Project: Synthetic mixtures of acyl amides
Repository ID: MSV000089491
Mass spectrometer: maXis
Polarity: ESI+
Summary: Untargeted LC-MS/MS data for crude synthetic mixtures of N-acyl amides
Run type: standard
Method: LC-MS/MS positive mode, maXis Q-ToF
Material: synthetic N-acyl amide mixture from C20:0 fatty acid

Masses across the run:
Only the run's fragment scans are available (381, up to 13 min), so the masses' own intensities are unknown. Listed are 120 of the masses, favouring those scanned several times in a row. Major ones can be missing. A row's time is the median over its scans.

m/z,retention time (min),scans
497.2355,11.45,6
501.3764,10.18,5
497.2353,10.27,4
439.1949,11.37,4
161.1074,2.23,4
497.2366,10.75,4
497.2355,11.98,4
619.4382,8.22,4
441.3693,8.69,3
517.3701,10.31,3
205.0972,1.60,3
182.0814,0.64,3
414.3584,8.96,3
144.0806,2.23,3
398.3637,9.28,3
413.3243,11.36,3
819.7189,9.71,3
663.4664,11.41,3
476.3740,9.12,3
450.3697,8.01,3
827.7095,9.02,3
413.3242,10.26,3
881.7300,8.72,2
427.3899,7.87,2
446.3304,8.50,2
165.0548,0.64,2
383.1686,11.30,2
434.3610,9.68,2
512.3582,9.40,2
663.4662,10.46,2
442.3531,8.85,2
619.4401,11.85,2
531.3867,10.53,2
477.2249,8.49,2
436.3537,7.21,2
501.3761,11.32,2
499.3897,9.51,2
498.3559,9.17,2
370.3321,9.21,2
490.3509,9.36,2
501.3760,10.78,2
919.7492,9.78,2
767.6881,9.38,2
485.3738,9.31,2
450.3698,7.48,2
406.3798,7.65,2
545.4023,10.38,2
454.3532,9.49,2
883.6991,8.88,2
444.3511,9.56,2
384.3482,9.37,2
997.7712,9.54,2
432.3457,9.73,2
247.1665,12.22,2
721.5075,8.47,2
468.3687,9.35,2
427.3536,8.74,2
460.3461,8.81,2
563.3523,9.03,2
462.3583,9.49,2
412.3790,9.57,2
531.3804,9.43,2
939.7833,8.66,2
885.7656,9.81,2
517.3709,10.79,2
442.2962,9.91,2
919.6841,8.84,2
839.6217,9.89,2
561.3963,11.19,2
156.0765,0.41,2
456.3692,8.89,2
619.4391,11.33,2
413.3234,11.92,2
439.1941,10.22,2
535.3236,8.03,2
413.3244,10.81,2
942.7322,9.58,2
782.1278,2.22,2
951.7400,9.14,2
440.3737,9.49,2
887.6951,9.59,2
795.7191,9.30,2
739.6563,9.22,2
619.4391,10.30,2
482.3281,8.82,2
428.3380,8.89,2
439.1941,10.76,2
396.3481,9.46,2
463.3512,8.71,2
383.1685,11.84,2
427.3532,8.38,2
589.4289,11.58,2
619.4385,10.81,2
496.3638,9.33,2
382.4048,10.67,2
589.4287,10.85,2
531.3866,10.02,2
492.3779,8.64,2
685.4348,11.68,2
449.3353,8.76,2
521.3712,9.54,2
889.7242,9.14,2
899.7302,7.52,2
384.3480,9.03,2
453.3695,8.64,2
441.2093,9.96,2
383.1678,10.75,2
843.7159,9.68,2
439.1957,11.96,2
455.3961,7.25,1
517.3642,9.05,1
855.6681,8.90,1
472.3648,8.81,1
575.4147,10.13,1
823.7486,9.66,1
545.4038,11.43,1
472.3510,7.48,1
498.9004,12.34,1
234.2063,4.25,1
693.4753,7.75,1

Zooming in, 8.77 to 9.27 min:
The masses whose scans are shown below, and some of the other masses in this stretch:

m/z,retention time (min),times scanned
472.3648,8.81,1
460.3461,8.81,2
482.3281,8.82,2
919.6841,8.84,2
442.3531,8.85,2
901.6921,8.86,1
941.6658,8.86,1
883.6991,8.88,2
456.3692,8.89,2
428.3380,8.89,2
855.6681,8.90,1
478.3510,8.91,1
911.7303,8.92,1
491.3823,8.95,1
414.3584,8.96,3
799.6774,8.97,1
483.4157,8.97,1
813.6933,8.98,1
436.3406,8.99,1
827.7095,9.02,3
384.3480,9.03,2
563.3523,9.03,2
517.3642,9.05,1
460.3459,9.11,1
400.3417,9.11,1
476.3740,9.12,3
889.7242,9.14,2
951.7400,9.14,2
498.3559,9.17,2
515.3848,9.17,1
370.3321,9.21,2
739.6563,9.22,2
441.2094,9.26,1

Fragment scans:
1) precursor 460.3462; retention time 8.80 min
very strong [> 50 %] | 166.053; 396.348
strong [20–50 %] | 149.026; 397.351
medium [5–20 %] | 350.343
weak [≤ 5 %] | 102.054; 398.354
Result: Likely formula C25H49NO4S ([M+H]+, ion C25H50NO4S+).

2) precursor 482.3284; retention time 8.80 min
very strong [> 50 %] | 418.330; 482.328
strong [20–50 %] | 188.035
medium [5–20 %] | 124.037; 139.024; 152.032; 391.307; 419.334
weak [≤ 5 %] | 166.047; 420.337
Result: Elutes with scan 1, and together they fit one molecule, C25H49NO4S, as [M+H]+ there and [M+Na]+ here. The ion is then C25H49NNaO4S+.

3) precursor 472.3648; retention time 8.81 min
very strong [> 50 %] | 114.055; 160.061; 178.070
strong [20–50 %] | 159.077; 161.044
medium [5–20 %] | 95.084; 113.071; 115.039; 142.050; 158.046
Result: Best ion formula, uncertain: C26H50NO6+. Estimated probability 0.54.
Peaks:
178.070: C6H12NO5+
161.044: C6H9O5+
160.061: C6H10NO4+
142.050: C6H8NO3+
115.039: C5H7O3+
114.055: C5H8NO2+

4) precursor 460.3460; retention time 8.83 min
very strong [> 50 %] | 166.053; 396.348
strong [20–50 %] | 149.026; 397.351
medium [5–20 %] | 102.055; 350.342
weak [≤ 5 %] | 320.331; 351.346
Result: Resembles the [M+H]+ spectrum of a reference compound (CCCCCCCCCCCCCCCCCCCC(=O)NC(CCSC)C(=O)O, m/z 444.3506); the precursor differs by +O. Ion C25H50NO4S+, neutral C25H49NO4S. Treat the relationship as a lead only.
Peaks:
396.348: C24H46NO3+ loss of CH4OS
350.342: C23H44NO+
320.331: C22H42N+
166.053: C5H12NO3S+
149.026: C5H9O3S+
102.055: C4H8NO2+

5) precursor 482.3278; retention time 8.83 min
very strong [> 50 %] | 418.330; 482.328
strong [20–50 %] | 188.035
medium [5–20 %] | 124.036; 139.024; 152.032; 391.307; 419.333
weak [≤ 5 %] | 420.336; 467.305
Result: Appears at about the same time as scan 1, and together they fit one molecule, C25H49NO4S, as [M+H]+ there and [M+Na]+ here. The ion is then C25H49NNaO4S+.
Peaks:
482.328: C25H49NNaO4S+ precursor
418.330: C24H45NNaO3+ loss of CH4OS
188.035: C5H11NNaO3S+
152.032: C5H7NNaO3+
124.036: C4H7NNaO2+
Ranked candidates for C25H49NO4S [M+Na]+:
CCCCCCCCCCCCCCCCCCCC(=O)NC(CCS(C)=O)C(=O)O (in silico) 0.13
not listed 0.87

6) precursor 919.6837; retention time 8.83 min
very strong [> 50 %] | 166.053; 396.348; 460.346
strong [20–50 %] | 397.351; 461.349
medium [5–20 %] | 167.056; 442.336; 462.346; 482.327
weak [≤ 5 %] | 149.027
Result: Comes out with scan 1, and the two masses fit one molecule, C25H49NO4S, as [M+H]+ there and [2M+H]+ here. That would make the ion C50H99N2O8S2+.
Peaks:
482.327: C30H44NO4+
460.346: C25H50NO4S+
442.336: C25H48NO3S+
396.348: C24H46NO3+
166.053: C5H12NO3S+
149.027: C5H9O3S+

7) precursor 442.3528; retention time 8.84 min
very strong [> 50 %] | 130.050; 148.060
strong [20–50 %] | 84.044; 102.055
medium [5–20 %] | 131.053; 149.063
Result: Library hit: CCCCCCCCCCCCCCCCCCCC(=O)NC(CCC(=O)O)C(=O)O; C25H47NO5; [M+H]+. Chain isomers are possible.
Peaks:
148.060: C5H10NO4+
130.050: C5H8NO3+
102.055: C4H8NO2+
84.044: C4H6NO+

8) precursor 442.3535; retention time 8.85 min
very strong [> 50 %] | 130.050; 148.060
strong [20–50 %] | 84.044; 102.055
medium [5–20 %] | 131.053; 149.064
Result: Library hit: C(CCCCCCC)CCCCCCCCCCCC(=O)NC(CCC(=O)O)C(=O)O; C25H47NO5; [M+H]+. Chain isomers are possible.
Peaks:
148.060: C5H10NO4+
130.050: C5H8NO3+
102.055: C4H8NO2+
84.044: C4H6NO+

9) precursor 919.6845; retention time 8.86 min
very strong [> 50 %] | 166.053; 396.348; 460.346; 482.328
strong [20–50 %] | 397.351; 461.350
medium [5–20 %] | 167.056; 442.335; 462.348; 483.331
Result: Comes out with scan 1, and the two masses fit one molecule, C25H49NO4S, as [M+H]+ there and [2M+H]+ here. That would make the ion C50H99N2O8S2+.
Peaks:
482.328: C27H48NO4S+
460.346: C25H50NO4S+
442.335: C25H48NO3S+
396.348: C24H46NO3+
166.053: C5H12NO3S+

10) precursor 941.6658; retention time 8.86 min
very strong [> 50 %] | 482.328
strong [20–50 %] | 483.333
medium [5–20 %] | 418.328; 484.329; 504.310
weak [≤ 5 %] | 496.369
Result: Elutes with scan 1, and the two masses fit one molecule, C25H49NO4S, as [M+H]+ there and [2M+Na]+ here. The ion is then C50H98N2NaO8S2+.
Peaks:
484.329: C23H50NO7S+
482.328: C27H48NO4S+
418.328: C24H45NNaO3+

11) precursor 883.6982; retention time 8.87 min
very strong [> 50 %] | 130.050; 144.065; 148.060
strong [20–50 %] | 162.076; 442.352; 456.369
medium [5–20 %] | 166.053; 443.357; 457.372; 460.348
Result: Likely formula C25H47NO5 ([2M+H]+, ion C50H95N2O10+). Estimated probability 0.82. Likely class: Carboxylic acids and derivatives. Another ion of the same compound would help confirm this.
Peaks:
456.369: C26H50NO5+
442.352: C25H48NO5+
162.076: C6H12NO4+
148.060: C5H10NO4+
144.065: C6H10NO3+
130.050: C5H8NO3+

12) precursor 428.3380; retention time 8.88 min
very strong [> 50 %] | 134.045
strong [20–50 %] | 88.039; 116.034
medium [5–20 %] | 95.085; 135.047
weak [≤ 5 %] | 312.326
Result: Ion formula C24H46NO5+; adduct and structure open. Estimated probability 1.00. Likely class: Carboxylic acids and derivatives.
Peaks:
312.326: C20H42NO+
134.045: C4H8NO4+
116.034: C4H6NO3+
95.085: C7H11+
88.039: C3H6NO2+

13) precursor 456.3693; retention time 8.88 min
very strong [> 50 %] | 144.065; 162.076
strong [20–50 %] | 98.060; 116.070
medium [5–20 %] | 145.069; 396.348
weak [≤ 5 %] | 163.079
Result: aminoadipic-acid-C20:0, C26H49NO5, [M+H]+, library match (level 2). SMILES CCCCCCCCCCCCCCCCCCCC(=O)NC(CCCC(=O)O)C(=O)O The spectrum does not place double bonds or branches.
Peaks:
396.348: C24H46NO3+ loss of C2H4O2
162.076: C6H12NO4+
144.065: C6H10NO3+
116.070: C5H10NO2+
98.060: C5H8NO+

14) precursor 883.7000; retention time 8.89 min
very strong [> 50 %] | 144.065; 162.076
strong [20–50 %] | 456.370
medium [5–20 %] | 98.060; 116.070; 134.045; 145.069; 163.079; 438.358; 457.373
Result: Likely formula C25H47NO5 ([2M+H]+, ion C50H95N2O10+). Estimated probability 0.87. Likely class: Carboxylic acids and derivatives. Another ion of the same compound would help confirm this.
Peaks:
456.370: C29H48N2O2+•
438.358: C26H48NO4+
162.076: C6H12NO4+
144.065: C6H10NO3+
134.045: C4H8NO4+
116.070: C5H10NO2+
98.060: C5H8NO+

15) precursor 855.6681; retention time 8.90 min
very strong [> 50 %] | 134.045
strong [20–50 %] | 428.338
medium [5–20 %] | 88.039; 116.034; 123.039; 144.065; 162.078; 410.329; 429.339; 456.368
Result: Likely formula C24H45NO5 ([2M+H]+, ion C48H91N2O10+). Estimated probability 0.89. Likely class: Carboxylic acids and derivatives. Another ion of the same compound would help confirm this.
Peaks:
456.368: C26H50NO5+
428.338: C27H44N2O2+•
162.078: C9H10N2O+•
144.065: C6H10NO3+
134.045: C4H8NO4+
116.034: C4H6NO3+
88.039: C3H6NO2+

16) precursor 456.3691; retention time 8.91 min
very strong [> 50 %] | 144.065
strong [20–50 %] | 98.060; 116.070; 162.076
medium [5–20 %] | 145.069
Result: aminoadipic-acid-C20:0, C26H49NO5, [M+H]+, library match (level 2). SMILES C(CCCCCCCCCCCCCC)CCCCC(=O)NC(CCCC(=O)O)C(=O)O Branching and double-bond position are not determined by this spectrum.
Peaks:
162.076: C6H12NO4+
144.065: C6H10NO3+
116.070: C5H10NO2+
98.060: C5H8NO+

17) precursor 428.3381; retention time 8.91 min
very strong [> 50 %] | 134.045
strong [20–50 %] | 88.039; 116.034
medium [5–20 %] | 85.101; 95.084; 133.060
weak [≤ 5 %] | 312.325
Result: Elutes with scan 15, and the two masses fit one molecule, C24H45NO5, as [2M+H]+ there and [M+H]+ here. That would make the ion C24H46NO5+.
Peaks:
312.325: C20H42NO+
134.045: C4H8NO4+
116.034: C4H6NO3+
88.039: C3H6NO2+
85.101: C6H13+

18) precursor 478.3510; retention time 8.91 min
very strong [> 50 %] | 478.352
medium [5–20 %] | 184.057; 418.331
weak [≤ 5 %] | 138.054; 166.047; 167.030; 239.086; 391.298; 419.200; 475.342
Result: Appears at about the same time as scan 13, and the two masses fit one molecule, C26H49NO5, as [M+H]+ there and [M+Na]+ here. The ion is then C26H49NNaO5+.
Peaks:
478.352: C26H49NNaO5+ precursor
418.331: C26H44NO3+
184.057: C6H11NNaO4+
166.047: C6H9NNaO3+
138.054: C7H8NO2+
Ranked candidates for C26H49NO5 [M+Na]+:
aminoadipic-acid-C20:0, CCCCCCCCCCCCCCCCCCCC(=O)NC(CCCC(=O)O)C(=O)O (in silico) 0.11
2-(henicosanoylamino)pentanedioic acid, CCCCCCCCCCCCCCCCCCCCC(=O)NC(CCC(=O)O)C(=O)O (in silico) 0.04
not listed 0.85

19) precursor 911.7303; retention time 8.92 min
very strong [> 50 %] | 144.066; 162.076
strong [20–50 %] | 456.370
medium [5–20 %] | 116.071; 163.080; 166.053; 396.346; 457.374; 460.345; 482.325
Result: Comes out with scan 13, and together they fit one molecule, C26H49NO5, as [M+H]+ there and [2M+H]+ here. The ion is then C52H99N2O10+.
Peaks:
482.325: C30H44NO4+
460.345: C31H44N2O+•
456.370: C29H48N2O2+•
396.346: C24H46NO3+
166.053: C11H6N2+•
162.076: C6H12NO4+
144.066: C6H10NO3+
116.071: C5H10NO2+

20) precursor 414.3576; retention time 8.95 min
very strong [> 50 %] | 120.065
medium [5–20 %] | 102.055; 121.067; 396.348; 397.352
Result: Ion formula C24H48NO4+; adduct and structure open. Estimated probability 1.00. Likely class: Carboxylic acids and derivatives.
Peaks:
396.348: C24H46NO3+ loss of H2O
120.065: C4H10NO3+
102.055: C4H8NO2+

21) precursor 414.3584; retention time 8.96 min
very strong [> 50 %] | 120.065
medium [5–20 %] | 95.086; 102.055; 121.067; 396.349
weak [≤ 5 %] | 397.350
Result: Ion formula C24H48NO4+; adduct and structure open. Estimated probability 1.00. Likely class: Carboxylic acids and derivatives.
Peaks:
120.065: C4H10NO3+
102.055: C4H8NO2+
95.086: C7H11+

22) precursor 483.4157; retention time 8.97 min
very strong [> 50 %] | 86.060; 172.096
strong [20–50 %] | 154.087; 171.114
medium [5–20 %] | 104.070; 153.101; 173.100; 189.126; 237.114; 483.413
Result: Best ion formula, uncertain: C28H55N2O4+. Estimated probability 0.76.
Peaks:
483.413: C28H55N2O4+ precursor
172.096: C8H14NO3+
154.087: C8H12NO2+
153.101: C8H13N2O+
104.070: C4H10NO2+
86.060: C4H8NO+

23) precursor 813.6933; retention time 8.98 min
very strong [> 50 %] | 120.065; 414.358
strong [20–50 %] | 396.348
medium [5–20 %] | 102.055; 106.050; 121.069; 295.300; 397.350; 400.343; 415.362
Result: Small ions: 120.065 C4H10NO3+, 106.050 C3H8NO3+, 102.055 C4H8NO2+. No confident formula. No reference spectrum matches.

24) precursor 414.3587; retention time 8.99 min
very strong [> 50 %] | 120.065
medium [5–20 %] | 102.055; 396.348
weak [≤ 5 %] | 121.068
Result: Ion formula C24H48NO4+; adduct and structure open. Estimated probability 1.00. Likely class: Carboxylic acids and derivatives.
Peaks:
120.065: C4H10NO3+
102.055: C4H8NO2+

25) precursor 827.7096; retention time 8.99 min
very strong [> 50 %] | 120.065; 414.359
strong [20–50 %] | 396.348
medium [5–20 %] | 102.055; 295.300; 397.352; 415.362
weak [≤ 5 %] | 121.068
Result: Ion formula C48H95N2O8+; adduct and structure open. Estimated probability 0.99. Likely class: Carboxylic acids and derivatives.
Peaks:
414.359: C27H46N2O+•
396.348: C27H44N2+•
120.065: C4H10NO3+
102.055: C4H8NO2+

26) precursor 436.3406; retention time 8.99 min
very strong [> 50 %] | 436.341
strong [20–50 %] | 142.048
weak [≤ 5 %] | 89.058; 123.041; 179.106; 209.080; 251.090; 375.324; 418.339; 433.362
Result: Likely formula C24H47NO4 ([M+Na]+, ion C24H47NNaO4+). Estimated probability 0.93. Likely class: Carboxylic acids and derivatives. Another ion of the same compound would help confirm this.
Peaks:
436.341: C24H47NNaO4+ precursor
179.106: C11H15O2+
142.048: C4H9NNaO3+

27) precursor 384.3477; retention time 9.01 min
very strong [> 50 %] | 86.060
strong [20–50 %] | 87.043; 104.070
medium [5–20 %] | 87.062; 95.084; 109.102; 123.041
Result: Likely formula C23H45NO3 ([M+H]+, ion C23H46NO3+). Estimated probability 0.99. Likely class: Fatty Acyls.
Peaks:
109.102: C8H13+
104.070: C4H10NO2+
87.043: C4H7O2+
86.060: C4H8NO+

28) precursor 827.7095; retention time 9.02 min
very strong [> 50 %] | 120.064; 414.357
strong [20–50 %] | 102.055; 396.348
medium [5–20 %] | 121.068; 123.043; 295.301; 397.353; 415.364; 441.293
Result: Comes out with scan 26, and together they fit one molecule, C24H47NO4, as [M+Na]+ there and [2M+H]+ here. So this ion is probably C48H95N2O8+.
Peaks:
414.357: C24H48NO4+
396.348: C27H44N2+•
120.064: C4H10NO3+
102.055: C4H8NO2+

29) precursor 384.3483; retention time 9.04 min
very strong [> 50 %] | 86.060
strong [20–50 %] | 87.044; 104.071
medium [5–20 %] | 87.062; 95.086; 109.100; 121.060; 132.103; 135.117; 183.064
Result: Best ion formula, uncertain: C23H46NO3+. This scan alone may not settle the call. Estimated probability 0.81.
Peaks:
135.117: C10H15+
132.103: C6H14NO2+
104.071: C4H10NO2+
95.086: C7H11+
87.044: C4H7O2+
86.060: C4H8NO+

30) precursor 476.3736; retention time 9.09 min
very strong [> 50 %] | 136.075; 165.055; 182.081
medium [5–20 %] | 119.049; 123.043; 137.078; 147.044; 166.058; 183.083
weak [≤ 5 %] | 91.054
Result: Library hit: Oc1ccc(CC(NC(=O)CCCCCCCCCCCCCCCCCCC)C(=O)O)cc1; C29H49NO4; [M+H]+. Chain isomers are possible.
Peaks:
182.081: C9H12NO3+
165.055: C9H9O3+
147.044: C9H7O2+
136.075: C8H10NO+
119.049: C8H7O+
91.054: C7H7+

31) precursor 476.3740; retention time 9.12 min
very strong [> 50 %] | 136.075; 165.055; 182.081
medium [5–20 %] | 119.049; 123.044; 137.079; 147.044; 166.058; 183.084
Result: Level 2: C29H49NO4 | [M+H]+ | CCCCCCCCCCCCCCCCCCCC(=O)NC(Cc1ccc(O)cc1)C(=O)O Chain isomers are possible.
Peaks:
182.081: C9H12NO3+
165.055: C9H9O3+
147.044: C9H7O2+
136.075: C8H10NO+
119.049: C8H7O+

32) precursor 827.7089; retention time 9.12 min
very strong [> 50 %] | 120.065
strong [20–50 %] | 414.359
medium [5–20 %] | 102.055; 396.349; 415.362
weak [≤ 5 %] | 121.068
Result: Appears at about the same time as scan 26, and the two masses fit one molecule, C24H47NO4, as [M+Na]+ there and [2M+H]+ here. That would make the ion C48H95N2O8+.
Peaks:
414.359: C27H46N2O+•
120.065: C4H10NO3+
102.055: C4H8NO2+
Ranked candidates for C24H47NO4 [2M+H]+:
3-hydroxy-2-(icosanoylamino)butanoic acid, CCCCCCCCCCCCCCCCCCCC(=O)NC(C(=O)O)C(C)O (in silico) 0.13
4-hydroxy-2-(icosanoylamino)butanoic acid, CCCCCCCCCCCCCCCCCCCC(=O)NC(CCO)C(=O)O (in silico) 0.06
not listed 0.81

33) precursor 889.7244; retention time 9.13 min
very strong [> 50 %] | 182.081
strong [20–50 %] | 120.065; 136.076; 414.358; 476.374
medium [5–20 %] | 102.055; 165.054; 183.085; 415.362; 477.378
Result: Small ions: 136.076 C8H10NO+, 120.065 C4H10NO3+, 102.055 C4H8NO2+. Possible markers: 136.076 (tyrosine immonium). No confident formula. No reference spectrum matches.

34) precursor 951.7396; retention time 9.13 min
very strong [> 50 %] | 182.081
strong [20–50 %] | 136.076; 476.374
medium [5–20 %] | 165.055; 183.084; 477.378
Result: Appears at about the same time as scan 30, and together they fit one molecule, C29H49NO4, as [M+H]+ there and [2M+H]+ here. That would make the ion C58H99N2O8+.
Peaks:
476.374: C29H50NO4+
182.081: C9H12NO3+
165.055: C9H9O3+
136.076: C8H10NO+

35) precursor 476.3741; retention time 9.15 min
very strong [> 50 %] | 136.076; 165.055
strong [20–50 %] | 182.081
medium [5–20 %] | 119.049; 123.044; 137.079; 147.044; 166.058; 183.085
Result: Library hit: CCCCCCCCCCCCCCCCCCCC(=O)NC(Cc1ccc(O)cc1)C(=O)O; C29H49NO4; [M+H]+. Chain isomers are possible.
Peaks:
182.081: C9H12NO3+
165.055: C9H9O3+
147.044: C9H7O2+
136.076: C8H10NO+
119.049: C8H7O+

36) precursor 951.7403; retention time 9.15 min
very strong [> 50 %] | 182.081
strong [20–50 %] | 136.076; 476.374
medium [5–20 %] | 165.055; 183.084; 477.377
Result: Comes out with scan 30, and together they fit one molecule, C29H49NO4, as [M+H]+ there and [2M+H]+ here. That would make the ion C58H99N2O8+.
Peaks:
476.374: C29H50NO4+
182.081: C9H12NO3+
165.055: C9H9O3+
136.076: C8H10NO+

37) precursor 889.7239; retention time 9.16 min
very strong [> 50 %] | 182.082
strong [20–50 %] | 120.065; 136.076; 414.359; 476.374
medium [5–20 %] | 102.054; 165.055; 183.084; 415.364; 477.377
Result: Small ions: 136.076 C8H10NO+, 120.065 C4H10NO3+. Possible markers: 136.076 (tyrosine immonium). No confident formula. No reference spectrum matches.

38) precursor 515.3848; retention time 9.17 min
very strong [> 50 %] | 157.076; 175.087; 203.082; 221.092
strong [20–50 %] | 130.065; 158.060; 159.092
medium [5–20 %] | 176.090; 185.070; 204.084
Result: Best ion formula, uncertain: C31H51N2O4+. Estimated probability 0.79.
Peaks:
221.092: C11H13N2O3+
203.082: C11H11N2O2+
185.070: C11H9N2O+
175.087: C10H11N2O+
159.092: C10H11N2+
158.060: C10H8NO+
157.076: C10H9N2+
130.065: C9H8N+

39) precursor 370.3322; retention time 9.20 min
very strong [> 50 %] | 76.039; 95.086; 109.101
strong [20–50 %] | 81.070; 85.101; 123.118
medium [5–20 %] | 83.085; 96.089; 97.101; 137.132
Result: C22H43NO3, seen as [M+H]+. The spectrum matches Gly-C20:0, CCCCCCCCCCCCCCCCCCCC(=O)NCC(=O)O (MSI level 2). Chain isomers are possible.
Peaks:
137.132: C10H17+
109.101: C8H13+
97.101: C7H13+
95.086: C7H11+
85.101: C6H13+
83.085: C6H11+
81.070: C6H9+
76.039: C2H6NO2+

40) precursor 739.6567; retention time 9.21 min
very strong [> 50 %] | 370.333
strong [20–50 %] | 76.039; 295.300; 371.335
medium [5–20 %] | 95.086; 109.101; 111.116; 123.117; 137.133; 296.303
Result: Appears at about the same time as scan 39, and together they fit one molecule, C22H43NO3, as [M+H]+ there and [2M+H]+ here. So this ion is probably C44H87N2O6+.
Peaks:
370.333: C25H42N2+•
295.300: C20H39O+
137.133: C10H17+
123.117: C9H15+
111.116: C8H15+
109.101: C8H13+
95.086: C7H11+
76.039: C2H6NO2+

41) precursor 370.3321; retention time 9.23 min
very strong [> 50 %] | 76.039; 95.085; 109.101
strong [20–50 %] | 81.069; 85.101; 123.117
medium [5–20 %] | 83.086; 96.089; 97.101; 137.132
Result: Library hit: Gly-C20:0; C22H43NO3; [M+H]+; C(CCCC)CCCCCCCCCCCCCCC(=O)NCC(=O)O. Branching and double-bond position are not determined by this spectrum.
Peaks:
137.132: C10H17+
123.117: C9H15+
109.101: C8H13+
97.101: C7H13+
95.085: C7H11+
85.101: C6H13+
83.086: C6H11+
81.069: C6H9+
76.039: C2H6NO2+

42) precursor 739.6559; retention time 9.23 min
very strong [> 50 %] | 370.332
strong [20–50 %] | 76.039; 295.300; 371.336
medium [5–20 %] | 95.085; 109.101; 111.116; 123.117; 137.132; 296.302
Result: Appears at about the same time as scan 39, and together they fit one molecule, C22H43NO3, as [M+H]+ there and [2M+H]+ here. That would make the ion C44H87N2O6+.
Peaks:
370.332: C22H44NO3+
295.300: C20H39O+
137.132: C10H17+
123.117: C9H15+
111.116: C8H15+
109.101: C8H13+
95.085: C7H11+
76.039: C2H6NO2+

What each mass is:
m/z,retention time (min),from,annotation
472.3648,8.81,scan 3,tentatively C26H50NO6+
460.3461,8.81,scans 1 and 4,probably C25H49NO4S [M+H]+
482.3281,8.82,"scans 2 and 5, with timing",probably [M+Na]+ of the molecule that gives 460.3461 (C25H49NO4S)
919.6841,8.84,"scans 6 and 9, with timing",probably [2M+H]+ of the molecule that gives 460.3461 (C25H49NO4S)
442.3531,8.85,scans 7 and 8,"putatively CCCCCCCCCCCCCCCCCCCC(=O)NC(CCC(=O)O)C(=O)O or an isomer, C25H47NO5 [M+H]+"
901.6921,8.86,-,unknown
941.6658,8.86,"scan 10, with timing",probably [2M+Na]+ of the molecule that gives 460.3461 (C25H49NO4S)
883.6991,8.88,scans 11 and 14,probably C25H47NO5 [2M+H]+
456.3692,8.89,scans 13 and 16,"putatively aminoadipic-acid-C20:0 or an isomer, C26H49NO5 [M+H]+"
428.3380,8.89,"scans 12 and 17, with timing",probably [M+H]+ of the molecule that gives 855.6681 (C24H45NO5)
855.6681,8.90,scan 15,probably C24H45NO5 [2M+H]+
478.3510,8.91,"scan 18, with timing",probably [M+Na]+ of the molecule that gives 456.3692 (putatively aminoadipic-acid-C20:0 or an isomer)
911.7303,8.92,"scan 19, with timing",probably [2M+H]+ of the molecule that gives 456.3692 (putatively aminoadipic-acid-C20:0 or an isomer)
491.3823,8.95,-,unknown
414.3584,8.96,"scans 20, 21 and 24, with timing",probably [M+H]+ of the molecule that gives 436.3406 (C24H47NO4)
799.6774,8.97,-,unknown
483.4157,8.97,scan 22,tentatively C28H55N2O4+
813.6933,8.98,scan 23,unknown
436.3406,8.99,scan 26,probably C24H47NO4 [M+Na]+
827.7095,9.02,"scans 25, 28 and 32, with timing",probably [2M+H]+ of the molecule that gives 436.3406 (C24H47NO4)
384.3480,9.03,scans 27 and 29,probably C23H45NO3 [M+H]+
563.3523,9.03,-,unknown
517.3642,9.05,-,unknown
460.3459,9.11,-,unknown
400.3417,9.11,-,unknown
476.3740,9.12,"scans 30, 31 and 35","putatively CCCCCCCCCCCCCCCCCCCC(=O)NC(Cc1ccc(O)cc1)C(=O)O or an isomer, C29H49NO4 [M+H]+"
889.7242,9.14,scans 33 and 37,unknown
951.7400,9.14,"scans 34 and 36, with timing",probably [2M+H]+ of the molecule that gives 476.3740 (C29H49NO4)
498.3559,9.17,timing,probably [M+Na]+ of the molecule that gives 476.3740 (C29H49NO4)
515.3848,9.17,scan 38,tentatively C31H51N2O4+
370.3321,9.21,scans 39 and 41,"putatively Gly-C20:0 or an isomer, C22H43NO3 [M+H]+"
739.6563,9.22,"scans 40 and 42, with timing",probably [2M+H]+ of the molecule that gives 370.3321 (putatively Gly-C20:0 or an isomer)
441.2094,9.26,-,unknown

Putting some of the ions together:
- At 8.81 min, 4 masses probably come from one molecule, C25H49NO4S: 460.3461 [M+H]+, 482.3281 [M+Na]+, 919.6841 [2M+H]+ and 941.6658 [2M+Na]+.
- At 8.89 min, 3 masses probably come from one molecule, putatively aminoadipic-acid-C20:0 or an isomer (C26H49NO5): 456.3692 [M+H]+, 478.3510 [M+Na]+ and 911.7303 [2M+H]+.
- At 8.90 min, 2 masses probably come from one molecule, C24H45NO5: 855.6681 [2M+H]+ and 428.3380 [M+H]+.
- At 8.99 min, 3 masses probably come from one molecule, C24H47NO4: 436.3406 [M+Na]+, 414.3584 [M+H]+ and 827.7095 [2M+H]+.
- At 9.12 min, 3 masses probably come from one molecule, putatively CCCCCCCCCCCCCCCCCCCC(=O)NC(Cc1ccc(O)cc1)C(=O)O or an isomer (C29H49NO4): 476.3740 [M+H]+, 498.3559 [M+Na]+ and 951.7400 [2M+H]+.
- At 9.21 min, 2 masses probably come from one molecule, putatively Gly-C20:0 or an isomer (C22H43NO3): 370.3321 [M+H]+ and 739.6563 [2M+H]+.